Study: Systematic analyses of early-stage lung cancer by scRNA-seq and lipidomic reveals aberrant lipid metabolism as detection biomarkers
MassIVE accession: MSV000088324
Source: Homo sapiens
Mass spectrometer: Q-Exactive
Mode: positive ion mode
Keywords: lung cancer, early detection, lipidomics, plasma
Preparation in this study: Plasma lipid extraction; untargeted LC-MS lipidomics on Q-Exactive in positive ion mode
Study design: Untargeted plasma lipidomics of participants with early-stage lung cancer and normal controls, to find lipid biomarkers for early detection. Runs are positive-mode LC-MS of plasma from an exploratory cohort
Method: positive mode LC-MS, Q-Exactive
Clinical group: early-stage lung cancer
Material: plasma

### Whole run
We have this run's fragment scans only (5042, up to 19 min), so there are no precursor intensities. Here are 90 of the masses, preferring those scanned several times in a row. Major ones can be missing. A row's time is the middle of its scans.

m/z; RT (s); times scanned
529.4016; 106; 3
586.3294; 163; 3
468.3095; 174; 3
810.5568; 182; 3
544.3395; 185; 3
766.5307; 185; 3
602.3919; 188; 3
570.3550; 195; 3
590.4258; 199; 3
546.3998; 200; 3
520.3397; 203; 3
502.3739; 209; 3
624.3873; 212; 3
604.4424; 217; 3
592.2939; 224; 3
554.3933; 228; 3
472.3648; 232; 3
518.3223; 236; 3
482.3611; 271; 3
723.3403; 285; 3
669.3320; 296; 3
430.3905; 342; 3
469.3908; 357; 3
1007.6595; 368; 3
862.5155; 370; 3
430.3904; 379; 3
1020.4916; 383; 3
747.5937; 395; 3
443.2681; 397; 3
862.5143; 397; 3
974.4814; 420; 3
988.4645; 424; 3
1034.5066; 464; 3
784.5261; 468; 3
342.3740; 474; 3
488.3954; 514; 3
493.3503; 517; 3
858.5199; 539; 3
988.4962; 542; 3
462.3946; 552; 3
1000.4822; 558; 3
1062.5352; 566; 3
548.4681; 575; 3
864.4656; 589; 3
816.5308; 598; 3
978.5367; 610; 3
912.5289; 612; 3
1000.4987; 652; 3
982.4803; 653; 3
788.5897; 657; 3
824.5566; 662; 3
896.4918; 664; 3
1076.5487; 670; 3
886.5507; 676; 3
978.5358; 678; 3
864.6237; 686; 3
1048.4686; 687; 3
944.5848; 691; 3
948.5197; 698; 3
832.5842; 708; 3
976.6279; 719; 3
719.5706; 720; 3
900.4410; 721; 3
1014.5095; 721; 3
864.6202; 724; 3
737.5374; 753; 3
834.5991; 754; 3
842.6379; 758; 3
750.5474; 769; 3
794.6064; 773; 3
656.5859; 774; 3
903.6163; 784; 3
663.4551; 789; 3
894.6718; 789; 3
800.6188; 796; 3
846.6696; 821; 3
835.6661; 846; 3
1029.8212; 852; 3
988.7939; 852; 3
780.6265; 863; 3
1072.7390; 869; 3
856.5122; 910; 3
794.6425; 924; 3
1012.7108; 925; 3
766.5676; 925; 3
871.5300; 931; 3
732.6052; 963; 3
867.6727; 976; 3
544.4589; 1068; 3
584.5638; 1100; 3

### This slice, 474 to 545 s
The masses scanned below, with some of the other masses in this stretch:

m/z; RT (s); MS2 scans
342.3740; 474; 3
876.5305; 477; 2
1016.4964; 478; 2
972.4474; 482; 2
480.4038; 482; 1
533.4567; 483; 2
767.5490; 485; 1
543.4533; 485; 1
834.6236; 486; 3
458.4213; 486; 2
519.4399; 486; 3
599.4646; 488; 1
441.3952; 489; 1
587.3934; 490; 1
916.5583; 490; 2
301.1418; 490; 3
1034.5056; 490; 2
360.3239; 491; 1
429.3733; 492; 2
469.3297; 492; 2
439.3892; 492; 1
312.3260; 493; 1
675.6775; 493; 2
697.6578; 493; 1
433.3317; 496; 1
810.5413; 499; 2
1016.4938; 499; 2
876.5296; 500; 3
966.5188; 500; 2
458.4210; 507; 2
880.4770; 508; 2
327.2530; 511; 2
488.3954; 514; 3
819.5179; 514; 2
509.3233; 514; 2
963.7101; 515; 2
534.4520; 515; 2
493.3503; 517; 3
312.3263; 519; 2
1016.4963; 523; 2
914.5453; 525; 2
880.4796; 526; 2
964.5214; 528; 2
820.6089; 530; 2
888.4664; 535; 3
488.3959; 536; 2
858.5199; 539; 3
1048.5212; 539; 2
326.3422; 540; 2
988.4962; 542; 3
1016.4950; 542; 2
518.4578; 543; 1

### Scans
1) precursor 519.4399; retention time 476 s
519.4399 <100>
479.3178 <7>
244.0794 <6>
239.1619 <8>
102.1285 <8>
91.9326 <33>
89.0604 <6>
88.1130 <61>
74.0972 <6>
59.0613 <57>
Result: The ion is C31H60NaO4+. Another ion of the same compound would help confirm this. Some main peaks are unassigned, so the spectrum may be mixed.

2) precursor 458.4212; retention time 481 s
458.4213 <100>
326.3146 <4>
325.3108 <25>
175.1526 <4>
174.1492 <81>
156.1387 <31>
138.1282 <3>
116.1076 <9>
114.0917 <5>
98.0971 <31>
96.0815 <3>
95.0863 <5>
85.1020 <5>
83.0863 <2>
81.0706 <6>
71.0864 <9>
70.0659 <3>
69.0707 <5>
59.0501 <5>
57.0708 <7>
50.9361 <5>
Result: C27H56NO4+; most likely C27H55NO4 as [M+H]+. No structure assigned.
Annotated peaks:
57.0708 C4H9+
59.0501 C3H7O+
69.0707 C5H9+
71.0864 C5H11+
81.0706 C6H9+
85.1020 C6H13+
95.0863 C7H11+
96.0815 C6H10N+
98.0971 C6H12N+
114.0917 C6H12NO+
116.1076 C6H14NO+
138.1282 C9H16N+
156.1387 C9H18NO+
174.1492 C9H20NO2+
325.3108 C21H41O2+
458.4213 C27H56NO4+ precursor
Chance of each structure for C27H55NO4 [M+H]+:
CCCCCCCCCCCCCCCCCC(=O)OC(C)CN(CC(C)O)CC(C)O (in silico), p=0.10
other, p=0.90

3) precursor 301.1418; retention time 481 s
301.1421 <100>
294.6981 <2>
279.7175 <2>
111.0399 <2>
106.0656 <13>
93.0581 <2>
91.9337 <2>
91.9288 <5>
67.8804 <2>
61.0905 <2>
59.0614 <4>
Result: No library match. No confident formula. By mass alone: 106.0656 C7H8N+, 59.0614 C2H7N2+.

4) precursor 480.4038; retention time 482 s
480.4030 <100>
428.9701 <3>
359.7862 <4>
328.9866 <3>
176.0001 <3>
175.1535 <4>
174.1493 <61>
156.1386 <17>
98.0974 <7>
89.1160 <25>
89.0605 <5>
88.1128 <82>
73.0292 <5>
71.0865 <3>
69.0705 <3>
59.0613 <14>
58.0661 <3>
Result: Appears at about the same time as scan 2, and together they fit one molecule, C27H55NO4, as [M+H]+ there and [M+Na]+ here. So this ion is probably C27H55NNaO4+.
Annotated peaks:
71.0865 C5H11+
73.0292 C3H5O2+
88.1128 C5H14N+
98.0974 C6H12N+
156.1386 C9H18NO+
174.1493 C9H20NO2+
480.4030 C27H55NNaO4+ precursor

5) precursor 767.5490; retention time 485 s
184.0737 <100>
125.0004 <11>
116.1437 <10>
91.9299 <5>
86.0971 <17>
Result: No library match. No confident formula. By mass alone: 116.1437 C7H18N+, 86.0971 C5H12N+.

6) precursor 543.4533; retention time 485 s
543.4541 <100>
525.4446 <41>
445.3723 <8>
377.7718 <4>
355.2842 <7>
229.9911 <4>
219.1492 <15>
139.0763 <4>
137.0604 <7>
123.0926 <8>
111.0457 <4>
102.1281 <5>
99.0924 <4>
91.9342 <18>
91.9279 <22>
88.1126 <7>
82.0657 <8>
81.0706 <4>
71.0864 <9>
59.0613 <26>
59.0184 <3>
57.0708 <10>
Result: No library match. No confident formula. Precursor loses H2O to 525.4446. By mass alone: 123.0926 C7H11N2+, 111.0457 C6H7O2+, 102.1281 C6H16N+, 99.0924 C5H11N2+, 88.1126 C5H14N+, 82.0657 C5H8N+, 81.0706 C6H9+, 71.0864 C5H11+, 59.0613 C2H7N2+, 57.0708 C4H9+.

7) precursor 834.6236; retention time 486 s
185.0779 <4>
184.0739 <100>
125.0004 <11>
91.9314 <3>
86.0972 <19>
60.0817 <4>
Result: Tentatively the lipid PC 37:1;O2 (C45H88NO10P, [M+H]+).
Annotated peaks:
86.0972 C5H12N+
125.0004 C2H6O4P+

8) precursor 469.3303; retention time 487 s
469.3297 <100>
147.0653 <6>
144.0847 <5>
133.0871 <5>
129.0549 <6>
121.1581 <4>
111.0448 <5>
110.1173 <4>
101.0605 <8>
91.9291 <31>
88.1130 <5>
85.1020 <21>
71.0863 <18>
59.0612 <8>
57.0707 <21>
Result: Ion formula probably C28H46NaO4+. Another ion of the same compound would help confirm this.
Annotated peaks:
57.0707 C4H9+
71.0863 C5H11+
85.1020 C6H13+
101.0605 C5H9O2+
111.0448 C6H7O2+
129.0549 C6H9O3+
147.0653 C6H11O4+
469.3297 C28H46NaO4+ precursor

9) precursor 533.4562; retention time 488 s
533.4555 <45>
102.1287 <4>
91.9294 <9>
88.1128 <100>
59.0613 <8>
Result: The ion is C32H62NaO4+. Another ion of the same compound would help confirm this. Some main peaks are unassigned, so the spectrum may be mixed.

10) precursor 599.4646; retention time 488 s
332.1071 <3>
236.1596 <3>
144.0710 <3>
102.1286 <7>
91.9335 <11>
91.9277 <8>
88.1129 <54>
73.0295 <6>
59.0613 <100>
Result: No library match. Tentative formulas, best first: C33H63N2O7+, score 0.27. By mass alone: 102.1286 C6H16N+, 88.1129 C5H14N+, 73.0295 C3H5O2+, 59.0613 C2H7N2+.

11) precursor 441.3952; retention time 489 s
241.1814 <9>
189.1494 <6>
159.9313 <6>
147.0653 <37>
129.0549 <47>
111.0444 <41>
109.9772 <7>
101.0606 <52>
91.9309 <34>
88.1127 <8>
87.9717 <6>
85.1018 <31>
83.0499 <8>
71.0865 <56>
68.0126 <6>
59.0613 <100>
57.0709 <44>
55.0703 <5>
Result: C27H53O4+; most likely C27H52O4 as [M+H]+. No structure assigned.
Annotated peaks:
57.0709 C4H9+
71.0865 C5H11+
83.0499 C5H7O+
85.1018 C6H13+
101.0606 C5H9O2+
111.0444 C6H7O2+
129.0549 C6H9O3+
147.0653 C6H11O4+
189.1494 C10H21O3+
241.1814 C14H25O3+
Chance of each structure for C27H52O4 [M+H]+:
CCCCCCCCCCCCCOC(=O)CCCCC(=O)OCCCCCCCC (in silico), p=0.14
other, p=0.86

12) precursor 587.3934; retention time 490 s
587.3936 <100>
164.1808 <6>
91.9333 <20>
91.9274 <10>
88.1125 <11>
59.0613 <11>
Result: Ion formula probably C33H56NaO7+. Another ion of the same compound would help confirm this.

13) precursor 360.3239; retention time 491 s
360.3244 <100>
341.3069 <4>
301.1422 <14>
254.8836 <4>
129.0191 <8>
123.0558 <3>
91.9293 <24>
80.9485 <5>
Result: The ion is C22H43NNaO+. Another ion of the same compound would help confirm this.

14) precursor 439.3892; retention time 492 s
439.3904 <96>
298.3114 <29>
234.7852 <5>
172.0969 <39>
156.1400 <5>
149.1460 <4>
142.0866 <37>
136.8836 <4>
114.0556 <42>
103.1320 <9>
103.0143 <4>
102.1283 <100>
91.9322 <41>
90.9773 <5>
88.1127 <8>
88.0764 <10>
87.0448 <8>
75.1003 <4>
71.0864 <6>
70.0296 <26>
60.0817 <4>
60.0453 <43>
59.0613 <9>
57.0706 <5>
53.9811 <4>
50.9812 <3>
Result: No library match. Tentative formulas, best first: C26H51N2O3+, score 0.64. Top candidate: [M+H]+ of C26H50N2O3. If C26H51N2O3+: assigned ions: 298.3114 C19H40NO+, 172.0969 C8H14NO3+, 156.1400 C9H18NO+, 142.0866 C7H12NO2+, 114.0556 C5H8NO2+, 103.0143 C2H3N2O3+, 102.1283 C6H16N+, 88.1127 C5H14N+, 88.0764 C4H10NO+, 87.0448 C4H7O2+, 71.0864 C5H11+, 70.0296 C3H4NO+, 60.0453 C2H6NO+, 59.0613 C2H7N2+, 57.0706 C4H9+.

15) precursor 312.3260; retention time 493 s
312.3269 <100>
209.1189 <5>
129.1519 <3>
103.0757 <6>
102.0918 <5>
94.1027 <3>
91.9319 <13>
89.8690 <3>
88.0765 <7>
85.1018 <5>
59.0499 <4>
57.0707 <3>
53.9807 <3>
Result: Ion formula probably C20H42NO+.

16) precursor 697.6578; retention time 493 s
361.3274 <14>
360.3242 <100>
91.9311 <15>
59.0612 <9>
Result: Ion formula probably C44H86N2NaO2+.
Annotated peaks:
59.0612 C2H7N2+
360.3242 C22H43NNaO+

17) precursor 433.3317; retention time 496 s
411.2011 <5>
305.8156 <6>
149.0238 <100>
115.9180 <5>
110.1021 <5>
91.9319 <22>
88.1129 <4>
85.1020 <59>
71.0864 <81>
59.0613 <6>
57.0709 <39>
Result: C27H45O4+; most likely C27H44O4 as [M+H]+. No structure assigned. Class: Benzene and substituted derivatives.
Annotated peaks:
57.0709 C4H9+
71.0864 C5H11+
85.1020 C6H13+
149.0238 C8H5O3+
Chance of each structure for C27H44O4 [M+H]+:
CC(C)CCCCCCCOC(=O)c1ccccc1C(=O)OCCCCCCC(C)C, p=0.14
2-O-decyl 1-O-nonyl benzene-1,2-dicarboxylate, CCCCCCCCCCOC(=O)c1ccccc1C(=O)OCCCCCCCCC, p=0.09
other, p=0.77

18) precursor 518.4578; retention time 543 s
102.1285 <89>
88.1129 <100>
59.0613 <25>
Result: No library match. No confident formula. By mass alone: 102.1285 C6H16N+, 88.1129 C5H14N+, 59.0613 C2H7N2+.

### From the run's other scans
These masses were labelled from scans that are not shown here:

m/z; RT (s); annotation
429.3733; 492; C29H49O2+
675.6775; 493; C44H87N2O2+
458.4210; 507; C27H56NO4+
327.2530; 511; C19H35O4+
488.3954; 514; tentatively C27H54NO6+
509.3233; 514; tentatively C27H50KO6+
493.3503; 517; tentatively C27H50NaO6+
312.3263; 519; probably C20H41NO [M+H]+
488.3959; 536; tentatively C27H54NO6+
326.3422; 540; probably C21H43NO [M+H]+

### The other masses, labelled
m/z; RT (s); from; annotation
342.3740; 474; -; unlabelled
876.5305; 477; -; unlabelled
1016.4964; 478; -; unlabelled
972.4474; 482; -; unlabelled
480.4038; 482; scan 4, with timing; probably [M+Na]+ of the molecule that gives 458.4213 (C27H55NO4)
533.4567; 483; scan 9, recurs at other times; probably C32H62NaO4+ (the spectrum may be mixed) (perhaps background, or a peak's tail)
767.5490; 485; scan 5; unlabelled
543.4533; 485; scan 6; unlabelled
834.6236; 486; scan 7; tentatively PC 37:1;O2, C45H88NO10P [M+H]+
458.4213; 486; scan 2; probably C27H55NO4 [M+H]+
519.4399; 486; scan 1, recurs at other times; probably C31H60NaO4+ (the spectrum may be mixed) (perhaps background, or a peak's tail)
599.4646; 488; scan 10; unlabelled
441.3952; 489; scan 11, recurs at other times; probably C27H52O4 [M+H]+ (perhaps background, or a peak's tail)
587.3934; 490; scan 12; tentatively C33H56NaO7+
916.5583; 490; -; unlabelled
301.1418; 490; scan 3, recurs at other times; unlabelled (perhaps background, or a peak's tail)
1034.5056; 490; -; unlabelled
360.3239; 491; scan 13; probably C22H43NNaO+
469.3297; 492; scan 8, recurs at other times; tentatively C28H46NaO4+ (perhaps background, or a peak's tail)
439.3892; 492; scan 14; unlabelled
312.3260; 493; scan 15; tentatively C20H42NO+
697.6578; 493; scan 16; tentatively C44H86N2NaO2+
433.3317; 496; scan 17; probably C27H44O4 [M+H]+
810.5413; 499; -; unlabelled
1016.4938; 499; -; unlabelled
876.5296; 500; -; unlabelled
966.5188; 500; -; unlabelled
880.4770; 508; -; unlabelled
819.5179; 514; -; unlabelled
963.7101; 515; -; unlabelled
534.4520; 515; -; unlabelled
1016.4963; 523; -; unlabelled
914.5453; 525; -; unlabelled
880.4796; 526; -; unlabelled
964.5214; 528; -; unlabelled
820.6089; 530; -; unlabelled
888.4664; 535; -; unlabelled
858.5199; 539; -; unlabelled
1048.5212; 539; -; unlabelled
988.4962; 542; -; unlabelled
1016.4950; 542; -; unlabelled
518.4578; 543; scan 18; unlabelled

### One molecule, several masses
- At 486 s, 2 masses probably come from one molecule, C27H55NO4: 458.4213 [M+H]+ and 480.4038 [M+Na]+.